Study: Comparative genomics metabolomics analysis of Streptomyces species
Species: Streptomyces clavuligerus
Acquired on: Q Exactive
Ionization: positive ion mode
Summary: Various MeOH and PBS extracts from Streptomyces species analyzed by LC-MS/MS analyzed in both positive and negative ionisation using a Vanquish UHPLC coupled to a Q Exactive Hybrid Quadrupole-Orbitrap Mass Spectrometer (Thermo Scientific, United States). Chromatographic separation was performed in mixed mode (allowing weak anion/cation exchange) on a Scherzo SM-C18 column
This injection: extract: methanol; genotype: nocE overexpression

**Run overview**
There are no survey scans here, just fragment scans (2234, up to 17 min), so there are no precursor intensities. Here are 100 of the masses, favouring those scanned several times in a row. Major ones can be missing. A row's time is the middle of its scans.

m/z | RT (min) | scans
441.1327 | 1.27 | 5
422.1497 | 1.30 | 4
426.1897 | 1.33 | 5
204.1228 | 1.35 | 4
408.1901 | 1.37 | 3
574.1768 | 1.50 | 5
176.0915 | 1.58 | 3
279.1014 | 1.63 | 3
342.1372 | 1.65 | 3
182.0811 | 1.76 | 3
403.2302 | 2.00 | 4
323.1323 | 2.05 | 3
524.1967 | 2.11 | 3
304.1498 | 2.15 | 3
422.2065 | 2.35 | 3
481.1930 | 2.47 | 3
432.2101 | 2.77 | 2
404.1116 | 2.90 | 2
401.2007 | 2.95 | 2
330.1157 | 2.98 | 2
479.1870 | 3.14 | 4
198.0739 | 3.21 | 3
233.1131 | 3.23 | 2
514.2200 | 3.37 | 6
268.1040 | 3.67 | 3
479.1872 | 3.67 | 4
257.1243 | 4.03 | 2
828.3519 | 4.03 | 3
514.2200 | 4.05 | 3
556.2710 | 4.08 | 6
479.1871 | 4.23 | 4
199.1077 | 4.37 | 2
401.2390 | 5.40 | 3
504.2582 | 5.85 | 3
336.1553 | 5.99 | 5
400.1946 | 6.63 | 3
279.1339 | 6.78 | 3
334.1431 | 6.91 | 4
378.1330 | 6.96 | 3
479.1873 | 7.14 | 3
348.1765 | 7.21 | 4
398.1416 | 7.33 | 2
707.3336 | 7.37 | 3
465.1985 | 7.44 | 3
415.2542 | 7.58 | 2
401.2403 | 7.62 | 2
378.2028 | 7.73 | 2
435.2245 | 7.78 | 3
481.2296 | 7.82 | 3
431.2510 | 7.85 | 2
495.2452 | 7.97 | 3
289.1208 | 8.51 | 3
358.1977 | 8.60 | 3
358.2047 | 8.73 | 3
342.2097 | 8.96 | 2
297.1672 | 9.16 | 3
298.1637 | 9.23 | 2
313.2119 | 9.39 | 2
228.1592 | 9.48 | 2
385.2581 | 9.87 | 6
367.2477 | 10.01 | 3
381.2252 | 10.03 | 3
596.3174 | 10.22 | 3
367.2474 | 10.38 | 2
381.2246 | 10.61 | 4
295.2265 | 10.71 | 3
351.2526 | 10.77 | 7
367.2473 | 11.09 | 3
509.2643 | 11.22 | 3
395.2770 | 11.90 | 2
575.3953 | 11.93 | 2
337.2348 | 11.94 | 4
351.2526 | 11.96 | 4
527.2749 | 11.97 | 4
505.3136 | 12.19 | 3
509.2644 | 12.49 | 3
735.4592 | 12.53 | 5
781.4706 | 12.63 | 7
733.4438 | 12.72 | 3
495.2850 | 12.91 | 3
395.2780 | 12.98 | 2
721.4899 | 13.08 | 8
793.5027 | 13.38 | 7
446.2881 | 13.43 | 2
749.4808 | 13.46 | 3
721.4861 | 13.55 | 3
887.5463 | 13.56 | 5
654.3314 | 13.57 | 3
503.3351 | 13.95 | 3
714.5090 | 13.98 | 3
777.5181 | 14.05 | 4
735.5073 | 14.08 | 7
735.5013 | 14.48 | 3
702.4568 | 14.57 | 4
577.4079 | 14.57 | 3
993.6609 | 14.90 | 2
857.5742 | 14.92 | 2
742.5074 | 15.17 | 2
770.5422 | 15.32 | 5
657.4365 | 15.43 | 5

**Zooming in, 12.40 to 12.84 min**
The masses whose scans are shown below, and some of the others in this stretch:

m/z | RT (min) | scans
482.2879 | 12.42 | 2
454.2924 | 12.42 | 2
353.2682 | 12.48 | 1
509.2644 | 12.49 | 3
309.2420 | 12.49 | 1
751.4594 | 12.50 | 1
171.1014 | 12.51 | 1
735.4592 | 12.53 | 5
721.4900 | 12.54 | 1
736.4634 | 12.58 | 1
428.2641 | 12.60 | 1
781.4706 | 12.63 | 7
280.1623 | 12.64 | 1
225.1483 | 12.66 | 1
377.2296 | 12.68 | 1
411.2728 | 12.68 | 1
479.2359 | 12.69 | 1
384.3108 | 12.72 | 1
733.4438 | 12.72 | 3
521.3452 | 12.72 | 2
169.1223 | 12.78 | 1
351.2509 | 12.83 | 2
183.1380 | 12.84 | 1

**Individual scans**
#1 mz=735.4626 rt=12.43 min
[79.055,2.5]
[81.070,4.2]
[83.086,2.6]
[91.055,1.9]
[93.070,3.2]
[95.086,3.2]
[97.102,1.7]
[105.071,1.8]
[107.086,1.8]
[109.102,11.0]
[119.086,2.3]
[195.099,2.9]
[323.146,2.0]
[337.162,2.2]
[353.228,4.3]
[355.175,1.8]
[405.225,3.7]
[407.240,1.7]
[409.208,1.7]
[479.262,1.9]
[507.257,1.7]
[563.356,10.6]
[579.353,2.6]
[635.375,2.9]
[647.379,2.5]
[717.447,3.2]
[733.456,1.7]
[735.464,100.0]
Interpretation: Low-mass fragments fit 119.086 C9H11+, 109.102 C8H13+, 107.086 C8H11+, 105.071 C8H9+, 97.102 C7H13+, 95.086 C7H11+, 93.070 C7H9+, 91.055 C7H7+, 83.086 C6H11+, 81.070 C6H9+, 79.055 C6H7+. Commonly read as 91.055 (benzyl or tropylium), though other structures fit. Candidate ion formulas, none certain: C39H68NaO11+, score 0.11.

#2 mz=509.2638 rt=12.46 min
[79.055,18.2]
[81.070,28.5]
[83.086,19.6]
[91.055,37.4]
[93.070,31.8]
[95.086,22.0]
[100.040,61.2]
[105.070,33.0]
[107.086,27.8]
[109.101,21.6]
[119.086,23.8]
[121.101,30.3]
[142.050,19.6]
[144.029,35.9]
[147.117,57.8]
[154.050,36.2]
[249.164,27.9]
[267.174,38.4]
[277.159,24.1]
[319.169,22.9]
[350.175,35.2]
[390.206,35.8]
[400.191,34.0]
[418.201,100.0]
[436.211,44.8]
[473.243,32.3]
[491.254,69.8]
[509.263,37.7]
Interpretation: Composition C29H37N2O6+; not identified further. Estimated probability 0.94.
Annotated peaks:
  509.263 = C29H37N2O6+ precursor
  491.254 = C29H35N2O5+ (loss of H2O)
  473.243 = C29H33N2O4+ (loss of 2 H2O)
  436.211 = C26H30NO5+ (loss of C3H7NO)
  418.201 = C26H28NO4+ (loss of C3H9NO2)
  400.191 = C26H26NO3+
  390.206 = C25H28NO3+
  350.175 = C22H24NO3+
  319.169 = C22H23O2+
  277.159 = C20H21O+
  267.174 = C19H23O+
  249.164 = C19H21+
  154.050 = C7H8NO3+
  147.117 = C11H15+
  144.029 = C5H6NO4+
  142.050 = C6H8NO3+
  121.101 = C9H13+
  119.086 = C9H11+
  109.101 = C8H13+
  107.086 = C8H11+
  105.070 = C8H9+
  100.040 = C4H6NO2+
  95.086 = C7H11+
  93.070 = C7H9+
  91.055 = C7H7+
  83.086 = C6H11+
  81.070 = C6H9+
  79.055 = C6H7+

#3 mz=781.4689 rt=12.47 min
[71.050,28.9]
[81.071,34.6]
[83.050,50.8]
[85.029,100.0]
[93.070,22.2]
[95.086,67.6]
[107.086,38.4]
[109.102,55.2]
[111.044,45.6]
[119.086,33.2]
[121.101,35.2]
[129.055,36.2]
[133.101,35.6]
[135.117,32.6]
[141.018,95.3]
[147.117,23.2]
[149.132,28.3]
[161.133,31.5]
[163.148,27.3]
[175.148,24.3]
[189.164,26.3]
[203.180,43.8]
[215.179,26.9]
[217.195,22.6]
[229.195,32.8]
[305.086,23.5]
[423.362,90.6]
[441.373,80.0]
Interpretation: Ion C42H69O13+, likely [M+H]+ of C42H68O13; structure open. Estimated probability 0.91.
Annotated peaks:
  441.373 = C30H49O2+
  423.362 = C30H47O+
  229.195 = C17H25+
  217.195 = C16H25+
  215.179 = C16H23+
  203.180 = C15H23+
  189.164 = C14H21+
  175.148 = C13H19+
  163.148 = C12H19+
  161.133 = C12H17+
  149.132 = C11H17+
  147.117 = C11H15+
  141.018 = C6H5O4+
  135.117 = C10H15+
  133.101 = C10H13+
  129.055 = C6H9O3+
  121.101 = C9H13+
  119.086 = C9H11+
  111.044 = C6H7O2+
  109.102 = C8H13+
  107.086 = C8H11+
  95.086 = C7H11+
  93.070 = C7H9+
  85.029 = C4H5O2+
  83.050 = C5H7O+
  81.071 = C6H9+
  71.050 = C4H7O+

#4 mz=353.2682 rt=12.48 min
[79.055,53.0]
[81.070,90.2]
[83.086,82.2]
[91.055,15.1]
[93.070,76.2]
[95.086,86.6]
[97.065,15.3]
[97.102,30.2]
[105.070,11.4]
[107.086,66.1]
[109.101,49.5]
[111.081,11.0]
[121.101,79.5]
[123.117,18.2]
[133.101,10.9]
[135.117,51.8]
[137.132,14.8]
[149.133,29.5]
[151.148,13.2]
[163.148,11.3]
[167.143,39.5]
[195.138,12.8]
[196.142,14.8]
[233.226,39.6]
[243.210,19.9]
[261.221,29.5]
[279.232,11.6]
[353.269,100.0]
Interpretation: Probably MG 18:3, C21H36O4, as [M+H]+. Estimated probability 0.89.
Annotated peaks:
  353.269 = C21H37O4+ precursor
  279.232 = C18H31O2+ (loss of C3H6O2)
  261.221 = C18H29O+ (loss of C3H8O3)
  243.210 = C18H27+
  233.226 = C17H29+
  195.138 = C12H19O2+
  167.143 = C11H19O+
  163.148 = C12H19+
  151.148 = C11H19+
  149.133 = C11H17+
  137.132 = C10H17+
  135.117 = C10H15+
  133.101 = C10H13+
  123.117 = C9H15+
  121.101 = C9H13+
  111.081 = C7H11O+
  109.101 = C8H13+
  107.086 = C8H11+
  105.070 = C8H9+
  97.102 = C7H13+
  97.065 = C6H9O+
  95.086 = C7H11+
  93.070 = C7H9+
  91.055 = C7H7+
  83.086 = C6H11+
  81.070 = C6H9+
  79.055 = C6H7+

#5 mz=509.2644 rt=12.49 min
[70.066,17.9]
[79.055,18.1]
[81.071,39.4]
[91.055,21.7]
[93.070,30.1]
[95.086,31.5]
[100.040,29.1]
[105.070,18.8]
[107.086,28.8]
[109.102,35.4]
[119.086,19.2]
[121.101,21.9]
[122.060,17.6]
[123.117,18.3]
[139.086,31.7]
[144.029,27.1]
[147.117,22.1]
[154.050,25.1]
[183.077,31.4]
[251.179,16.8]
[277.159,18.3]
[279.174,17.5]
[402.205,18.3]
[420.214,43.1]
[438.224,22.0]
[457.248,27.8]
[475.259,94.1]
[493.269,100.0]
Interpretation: [M+H]+ of C29H36N2O6; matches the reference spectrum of CC(=O)C1C(C)CC2C1C=CC1C3CC=CC(=O)NCCC(O)c4[nH]c(O)c(c4O)C(=O)C=CC3CC12.
Annotated peaks:
  402.205 = C23H30O6+•
  279.174 = C20H23O+
  277.159 = C20H21O+
  183.077 = C8H11N2O3+
  154.050 = C7H8NO3+
  147.117 = C11H15+
  144.029 = C5H6NO4+
  139.086 = C7H11N2O+
  123.117 = C9H15+
  122.060 = C7H8NO+
  121.101 = C9H13+
  119.086 = C9H11+
  109.102 = C8H13+
  107.086 = C8H11+
  105.070 = C8H9+
  100.040 = C4H6NO2+
  95.086 = C7H11+
  93.070 = C7H9+
  91.055 = C7H7+
  81.071 = C6H9+
  79.055 = C6H7+
  70.066 = C4H8N+

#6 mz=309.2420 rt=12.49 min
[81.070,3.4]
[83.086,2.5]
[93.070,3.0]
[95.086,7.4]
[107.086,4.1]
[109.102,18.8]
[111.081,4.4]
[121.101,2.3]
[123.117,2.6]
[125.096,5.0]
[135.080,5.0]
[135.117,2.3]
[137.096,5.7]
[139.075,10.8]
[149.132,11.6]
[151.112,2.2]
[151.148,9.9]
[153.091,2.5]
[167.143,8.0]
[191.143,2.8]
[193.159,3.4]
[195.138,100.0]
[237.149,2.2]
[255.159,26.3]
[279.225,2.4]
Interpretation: Composition C19H33O3+; not identified further. Estimated probability 0.93.
Annotated peaks:
  195.138 = C12H19O2+
  167.143 = C11H19O+
  151.148 = C11H19+
  149.132 = C11H17+
  139.075 = C8H11O2+
  137.096 = C9H13O+
  135.080 = C9H11O+
  125.096 = C8H13O+
  111.081 = C7H11O+
  109.102 = C8H13+
  107.086 = C8H11+
  95.086 = C7H11+

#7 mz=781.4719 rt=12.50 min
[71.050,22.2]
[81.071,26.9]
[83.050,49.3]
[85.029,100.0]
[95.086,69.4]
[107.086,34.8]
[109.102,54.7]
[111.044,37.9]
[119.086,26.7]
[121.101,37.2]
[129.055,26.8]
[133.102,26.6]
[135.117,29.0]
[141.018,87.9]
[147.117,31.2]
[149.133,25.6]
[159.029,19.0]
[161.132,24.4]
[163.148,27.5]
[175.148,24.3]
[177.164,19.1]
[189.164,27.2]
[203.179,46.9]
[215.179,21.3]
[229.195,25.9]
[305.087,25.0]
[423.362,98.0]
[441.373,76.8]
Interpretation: Ion C42H69O13+, likely [M+H]+ of C42H68O13; structure open. Estimated probability 0.91.
Annotated peaks:
  441.373 = C30H49O2+
  423.362 = C30H47O+
  305.087 = C12H17O9+
  229.195 = C17H25+
  215.179 = C16H23+
  203.179 = C15H23+
  189.164 = C14H21+
  177.164 = C13H21+
  175.148 = C13H19+
  163.148 = C12H19+
  161.132 = C12H17+
  159.029 = C6H7O5+
  149.133 = C11H17+
  147.117 = C11H15+
  141.018 = C6H5O4+
  135.117 = C10H15+
  133.102 = C10H13+
  129.055 = C6H9O3+
  121.101 = C9H13+
  119.086 = C9H11+
  111.044 = C6H7O2+
  109.102 = C8H13+
  107.086 = C8H11+
  95.086 = C7H11+
  85.029 = C4H5O2+
  83.050 = C5H7O+
  81.071 = C6H9+
  71.050 = C4H7O+

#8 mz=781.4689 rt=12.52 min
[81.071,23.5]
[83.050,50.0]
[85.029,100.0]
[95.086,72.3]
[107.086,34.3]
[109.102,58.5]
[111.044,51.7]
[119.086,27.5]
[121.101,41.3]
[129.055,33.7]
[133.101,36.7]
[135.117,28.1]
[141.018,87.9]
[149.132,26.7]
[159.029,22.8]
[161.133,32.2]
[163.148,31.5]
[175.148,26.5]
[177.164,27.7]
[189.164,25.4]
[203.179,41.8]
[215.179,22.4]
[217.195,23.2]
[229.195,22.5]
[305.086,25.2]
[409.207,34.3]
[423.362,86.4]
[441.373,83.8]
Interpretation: Ion C42H69O13+, likely [M+H]+ of C42H68O13; structure open. Estimated probability 0.91.
Annotated peaks:
  441.373 = C30H49O2+
  423.362 = C30H47O+
  409.207 = C18H33O10+
  229.195 = C17H25+
  217.195 = C16H25+
  215.179 = C16H23+
  203.179 = C15H23+
  189.164 = C14H21+
  177.164 = C13H21+
  175.148 = C13H19+
  163.148 = C12H19+
  161.133 = C12H17+
  159.029 = C6H7O5+
  149.132 = C11H17+
  141.018 = C6H5O4+
  135.117 = C10H15+
  133.101 = C10H13+
  129.055 = C6H9O3+
  121.101 = C9H13+
  119.086 = C9H11+
  111.044 = C6H7O2+
  109.102 = C8H13+
  107.086 = C8H11+
  95.086 = C7H11+
  85.029 = C4H5O2+
  83.050 = C5H7O+
  81.071 = C6H9+

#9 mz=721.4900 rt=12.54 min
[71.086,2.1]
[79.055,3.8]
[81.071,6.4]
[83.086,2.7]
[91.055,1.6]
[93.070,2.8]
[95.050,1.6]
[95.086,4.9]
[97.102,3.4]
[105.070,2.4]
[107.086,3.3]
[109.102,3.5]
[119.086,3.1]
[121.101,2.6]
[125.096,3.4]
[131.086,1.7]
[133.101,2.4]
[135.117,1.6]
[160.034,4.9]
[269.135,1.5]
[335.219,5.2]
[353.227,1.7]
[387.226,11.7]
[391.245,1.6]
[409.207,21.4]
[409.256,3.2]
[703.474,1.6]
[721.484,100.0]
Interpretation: Low-mass fragments fit 135.117 C10H15+, 133.101 C10H13+, 131.086 C10H11+, 125.096 C8H13O+, 121.101 C9H13+, 119.086 C9H11+, 109.102 C8H13+, 107.086 C8H11+, 105.070 C8H9+, 97.102 C7H13+, 95.086 C7H11+, 95.050 C6H7O+, 93.070 C7H9+, 91.055 C7H7+, 83.086 C6H11+, 81.071 C6H9+, 79.055 C6H7+, 71.086 C5H11+.

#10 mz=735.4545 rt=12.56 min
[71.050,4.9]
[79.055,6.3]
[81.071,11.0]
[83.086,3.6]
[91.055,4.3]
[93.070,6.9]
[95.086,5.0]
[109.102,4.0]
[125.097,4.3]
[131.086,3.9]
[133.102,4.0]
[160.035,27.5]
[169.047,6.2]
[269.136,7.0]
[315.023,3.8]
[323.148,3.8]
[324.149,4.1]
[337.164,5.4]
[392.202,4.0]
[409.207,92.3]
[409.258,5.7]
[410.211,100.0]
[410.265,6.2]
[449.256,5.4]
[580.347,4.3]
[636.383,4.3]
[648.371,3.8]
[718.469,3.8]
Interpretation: Low-mass fragments fit 93.070 C7H9+, 79.055 C6H7+.

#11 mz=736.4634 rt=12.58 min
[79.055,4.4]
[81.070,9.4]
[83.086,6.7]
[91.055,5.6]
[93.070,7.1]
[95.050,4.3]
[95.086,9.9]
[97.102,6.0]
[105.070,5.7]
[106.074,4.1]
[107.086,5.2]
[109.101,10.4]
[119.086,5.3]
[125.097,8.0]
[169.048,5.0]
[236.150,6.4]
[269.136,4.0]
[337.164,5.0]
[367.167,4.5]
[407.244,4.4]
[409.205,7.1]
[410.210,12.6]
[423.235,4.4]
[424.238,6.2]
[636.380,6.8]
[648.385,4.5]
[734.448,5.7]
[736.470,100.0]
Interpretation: Low-mass fragments fit 125.097 C8H13O+, 119.086 C9H11+, 109.101 C8H13+, 107.086 C8H11+, 105.070 C8H9+, 97.102 C7H13+, 95.086 C7H11+, 95.050 C6H7O+, 93.070 C7H9+, 91.055 C7H7+, 83.086 C6H11+, 81.070 C6H9+, 79.055 C6H7+. Commonly read as 91.055 (benzyl or tropylium), though other structures fit.

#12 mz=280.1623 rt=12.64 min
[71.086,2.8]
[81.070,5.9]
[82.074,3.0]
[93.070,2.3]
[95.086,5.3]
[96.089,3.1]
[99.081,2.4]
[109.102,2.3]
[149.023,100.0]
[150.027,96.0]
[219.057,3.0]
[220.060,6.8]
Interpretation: Ion C16H23O4+, likely [M+H]+ of C16H22O4; structure open. Estimated probability 0.92. Likely class: Benzene and substituted derivatives. The selected precursor is its M+1 isotope peak.

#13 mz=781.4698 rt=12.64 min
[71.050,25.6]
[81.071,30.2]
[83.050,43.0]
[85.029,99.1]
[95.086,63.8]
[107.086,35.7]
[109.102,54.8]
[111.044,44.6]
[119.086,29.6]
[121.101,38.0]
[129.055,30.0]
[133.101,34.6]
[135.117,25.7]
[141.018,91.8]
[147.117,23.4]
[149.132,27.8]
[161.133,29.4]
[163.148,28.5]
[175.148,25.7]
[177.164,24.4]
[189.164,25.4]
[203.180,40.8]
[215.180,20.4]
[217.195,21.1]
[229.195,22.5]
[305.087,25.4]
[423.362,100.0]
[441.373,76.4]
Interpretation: Ion C42H69O13+, likely [M+H]+ of C42H68O13; structure open. Estimated probability 0.91.
Annotated peaks:
  441.373 = C30H49O2+
  423.362 = C30H47O+
  305.087 = C12H17O9+
  229.195 = C17H25+
  217.195 = C16H25+
  215.180 = C16H23+
  203.180 = C15H23+
  189.164 = C14H21+
  177.164 = C13H21+
  175.148 = C13H19+
  163.148 = C12H19+
  161.133 = C12H17+
  149.132 = C11H17+
  147.117 = C11H15+
  141.018 = C6H5O4+
  135.117 = C10H15+
  133.101 = C10H13+
  129.055 = C6H9O3+
  121.101 = C9H13+
  119.086 = C9H11+
  111.044 = C6H7O2+
  109.102 = C8H13+
  107.086 = C8H11+
  95.086 = C7H11+
  85.029 = C4H5O2+
  83.050 = C5H7O+
  81.071 = C6H9+
  71.050 = C4H7O+

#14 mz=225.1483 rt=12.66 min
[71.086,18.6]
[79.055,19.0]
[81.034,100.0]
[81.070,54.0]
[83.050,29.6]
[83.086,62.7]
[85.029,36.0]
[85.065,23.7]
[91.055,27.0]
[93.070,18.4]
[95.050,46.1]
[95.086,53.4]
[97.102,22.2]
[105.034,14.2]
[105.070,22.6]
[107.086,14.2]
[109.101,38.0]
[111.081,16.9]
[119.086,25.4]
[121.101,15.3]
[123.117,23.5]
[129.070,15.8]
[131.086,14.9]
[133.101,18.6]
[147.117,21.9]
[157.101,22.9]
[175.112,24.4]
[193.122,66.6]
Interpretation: Ion C13H21O3+, likely [M+H]+ of C13H20O3; structure open. Estimated probability 0.80. Likely class: Fatty Acyls.
Annotated peaks:
  193.122 = C12H17O2+ (loss of CH4O)
  175.112 = C12H15O+
  157.101 = C12H13+
  147.117 = C11H15+ (loss of C2H6O3)
  133.101 = C10H13+ (loss of C3H8O3)
  131.086 = C10H11+
  129.070 = C10H9+
  123.117 = C9H15+
  121.101 = C9H13+
  119.086 = C9H11+
  111.081 = C7H11O+
  109.101 = C8H13+
  107.086 = C8H11+
  105.070 = C8H9+
  105.034 = C7H5O+
  97.102 = C7H13+
  95.086 = C7H11+
  95.050 = C6H7O+
  93.070 = C7H9+
  91.055 = C7H7+
  85.065 = C5H9O+
  85.029 = C4H5O2+
  83.086 = C6H11+
  83.050 = C5H7O+
  81.070 = C6H9+
  81.034 = C5H5O+
  79.055 = C6H7+
  71.086 = C5H11+
Chance of each structure for C13H20O3 [M+H]+:
  methyl 8-(furan-2-yl)octanoate, COC(=O)CCCCCCCc1ccco1, p=0.11
  other, p=0.89

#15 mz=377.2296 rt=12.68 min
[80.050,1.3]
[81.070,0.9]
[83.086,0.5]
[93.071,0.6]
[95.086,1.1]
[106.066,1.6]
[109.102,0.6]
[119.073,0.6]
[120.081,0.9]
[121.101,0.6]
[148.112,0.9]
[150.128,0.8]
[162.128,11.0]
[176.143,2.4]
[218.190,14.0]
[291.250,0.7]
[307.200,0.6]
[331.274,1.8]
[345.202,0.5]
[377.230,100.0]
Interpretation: Low-mass fragments fit 162.128 C11H16N+, 150.128 C10H16N+, 148.112 C10H14N+, 120.081 C8H10N+, 106.066 C7H8N+, 95.086 C7H11+, 81.070 C6H9+, 80.050 C5H6N+.

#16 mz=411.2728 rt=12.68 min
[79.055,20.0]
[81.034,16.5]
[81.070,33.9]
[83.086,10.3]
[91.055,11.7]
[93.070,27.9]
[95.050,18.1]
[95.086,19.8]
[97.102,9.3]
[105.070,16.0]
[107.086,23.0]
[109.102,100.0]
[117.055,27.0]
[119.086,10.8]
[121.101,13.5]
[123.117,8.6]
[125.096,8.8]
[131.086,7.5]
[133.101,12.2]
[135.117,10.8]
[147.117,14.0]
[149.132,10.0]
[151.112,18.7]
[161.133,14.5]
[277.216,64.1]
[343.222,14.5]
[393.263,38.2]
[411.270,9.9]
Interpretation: Tentative composition C23H39O6+.
Annotated peaks:
  411.270 = C23H39O6+ precursor
  393.263 = C23H37O5+ (loss of H2O)
  277.216 = C18H29O2+
  161.133 = C12H17+
  151.112 = C10H15O+
  149.132 = C11H17+
  147.117 = C11H15+
  135.117 = C10H15+
  133.101 = C10H13+
  131.086 = C10H11+
  125.096 = C8H13O+
  123.117 = C9H15+
  121.101 = C9H13+
  119.086 = C9H11+
  117.055 = C5H9O3+
  109.102 = C8H13+
  107.086 = C8H11+
  105.070 = C8H9+
  97.102 = C7H13+
  95.086 = C7H11+
  95.050 = C6H7O+
  93.070 = C7H9+
  91.055 = C7H7+
  83.086 = C6H11+
  81.070 = C6H9+
  81.034 = C5H5O+
  79.055 = C6H7+

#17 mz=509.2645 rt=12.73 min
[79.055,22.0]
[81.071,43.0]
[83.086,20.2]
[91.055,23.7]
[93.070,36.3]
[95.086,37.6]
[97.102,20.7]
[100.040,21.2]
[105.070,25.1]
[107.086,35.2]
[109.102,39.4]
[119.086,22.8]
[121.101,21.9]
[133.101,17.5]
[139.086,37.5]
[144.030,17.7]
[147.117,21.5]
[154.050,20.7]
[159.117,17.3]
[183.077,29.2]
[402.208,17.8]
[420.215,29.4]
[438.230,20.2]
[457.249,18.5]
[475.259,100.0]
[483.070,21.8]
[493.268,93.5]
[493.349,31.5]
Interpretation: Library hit: C(C)(=O)C1C(C)CC2C1C=CC1C3CC=CC(=O)NCCC(O)c4[nH]c(O)c(c4O)C(=O)C=CC3CC12; C29H36N2O6; [M+H]+. No standard was run, so an isomer is possible.
Annotated peaks:
  402.208 = C26H28NO3+
  183.077 = C8H11N2O3+
  159.117 = C12H15+
  154.050 = C7H8NO3+
  147.117 = C11H15+
  144.030 = C5H6NO4+
  139.086 = C7H11N2O+
  133.101 = C10H13+
  121.101 = C9H13+
  119.086 = C9H11+
  109.102 = C8H13+
  107.086 = C8H11+
  105.070 = C8H9+
  100.040 = C4H6NO2+
  95.086 = C7H11+
  93.070 = C7H9+
  91.055 = C7H7+
  83.086 = C6H11+
  81.071 = C6H9+
  79.055 = C6H7+

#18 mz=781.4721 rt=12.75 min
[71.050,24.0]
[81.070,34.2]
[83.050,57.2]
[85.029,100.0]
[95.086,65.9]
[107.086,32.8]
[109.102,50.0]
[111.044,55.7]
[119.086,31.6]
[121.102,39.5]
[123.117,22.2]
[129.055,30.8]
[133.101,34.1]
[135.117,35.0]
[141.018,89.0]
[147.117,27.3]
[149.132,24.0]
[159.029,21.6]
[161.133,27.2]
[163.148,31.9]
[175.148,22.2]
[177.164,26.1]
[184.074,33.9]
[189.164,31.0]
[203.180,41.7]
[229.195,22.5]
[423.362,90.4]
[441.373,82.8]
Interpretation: Low-mass fragments fit 163.148 C12H19+, 161.133 C12H17+, 149.132 C11H17+, 147.117 C11H15+, 135.117 C10H15+, 133.101 C10H13+, 129.055 C6H9O3+, 123.117 C9H15+, 121.102 C9H13+, 119.086 C9H11+, 111.044 C6H7O2+, 109.102 C8H13+, 107.086 C8H11+, 95.086 C7H11+, 85.029 C4H5O2+, 83.050 C5H7O+, 81.070 C6H9+, 71.050 C4H7O+.

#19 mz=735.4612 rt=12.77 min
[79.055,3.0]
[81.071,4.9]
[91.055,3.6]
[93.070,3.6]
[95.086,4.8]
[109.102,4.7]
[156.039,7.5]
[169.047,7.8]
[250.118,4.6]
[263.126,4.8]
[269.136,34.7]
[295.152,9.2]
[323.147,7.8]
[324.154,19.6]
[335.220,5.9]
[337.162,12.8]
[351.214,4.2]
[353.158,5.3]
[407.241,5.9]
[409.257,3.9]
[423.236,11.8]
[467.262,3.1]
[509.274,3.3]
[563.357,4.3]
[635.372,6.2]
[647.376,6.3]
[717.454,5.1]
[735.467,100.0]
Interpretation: Neutral losses: H2O to 717.454. Low-mass fragments fit 109.102 C8H13+, 95.086 C7H11+, 93.070 C7H9+, 91.055 C7H7+, 81.071 C6H9+.

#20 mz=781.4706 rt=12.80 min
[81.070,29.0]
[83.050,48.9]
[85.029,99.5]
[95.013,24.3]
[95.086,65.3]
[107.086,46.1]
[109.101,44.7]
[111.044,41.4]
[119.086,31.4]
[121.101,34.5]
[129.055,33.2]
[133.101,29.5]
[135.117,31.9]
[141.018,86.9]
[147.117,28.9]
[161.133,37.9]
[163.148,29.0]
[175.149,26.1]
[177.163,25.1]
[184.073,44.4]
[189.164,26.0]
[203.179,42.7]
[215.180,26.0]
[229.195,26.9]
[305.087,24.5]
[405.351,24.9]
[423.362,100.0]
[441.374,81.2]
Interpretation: Low-mass fragments fit 163.148 C12H19+, 161.133 C12H17+, 147.117 C11H15+, 135.117 C10H15+, 133.101 C10H13+, 129.055 C6H9O3+, 121.101 C9H13+, 119.086 C9H11+, 111.044 C6H7O2+, 109.101 C8H13+, 107.086 C8H11+, 95.086 C7H11+, 95.013 C5H3O2+, 85.029 C4H5O2+, 83.050 C5H7O+, 81.070 C6H9+.

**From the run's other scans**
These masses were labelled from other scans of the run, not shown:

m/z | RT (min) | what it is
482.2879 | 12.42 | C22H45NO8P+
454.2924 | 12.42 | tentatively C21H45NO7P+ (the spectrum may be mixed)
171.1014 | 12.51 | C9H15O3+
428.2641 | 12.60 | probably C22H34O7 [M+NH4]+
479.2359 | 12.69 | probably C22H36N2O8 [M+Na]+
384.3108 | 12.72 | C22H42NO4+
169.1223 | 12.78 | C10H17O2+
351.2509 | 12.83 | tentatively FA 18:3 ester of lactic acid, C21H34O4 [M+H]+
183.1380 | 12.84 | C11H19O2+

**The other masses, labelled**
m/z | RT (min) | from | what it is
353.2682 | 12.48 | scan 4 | likely MG 18:3, C21H36O4 [M+H]+
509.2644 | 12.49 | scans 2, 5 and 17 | putatively CC(=O)C1C(C)CC2C1C=CC1C3CC=CC(=O)NCCC(O)c4[nH]c(O)c(c4O)C(=O)C=CC3CC12, C29H36N2O6 [M+H]+
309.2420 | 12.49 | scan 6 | C19H33O3+
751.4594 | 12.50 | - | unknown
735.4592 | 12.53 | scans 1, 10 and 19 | unknown
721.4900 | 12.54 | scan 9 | unknown
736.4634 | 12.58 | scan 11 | unknown
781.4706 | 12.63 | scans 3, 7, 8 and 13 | probably C42H68O13 [M+H]+
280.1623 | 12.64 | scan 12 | perhaps an isotope peak of C16H23O4+
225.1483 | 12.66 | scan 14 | probably C13H20O3 [M+H]+
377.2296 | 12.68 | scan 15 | unknown
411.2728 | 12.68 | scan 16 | tentatively C23H39O6+
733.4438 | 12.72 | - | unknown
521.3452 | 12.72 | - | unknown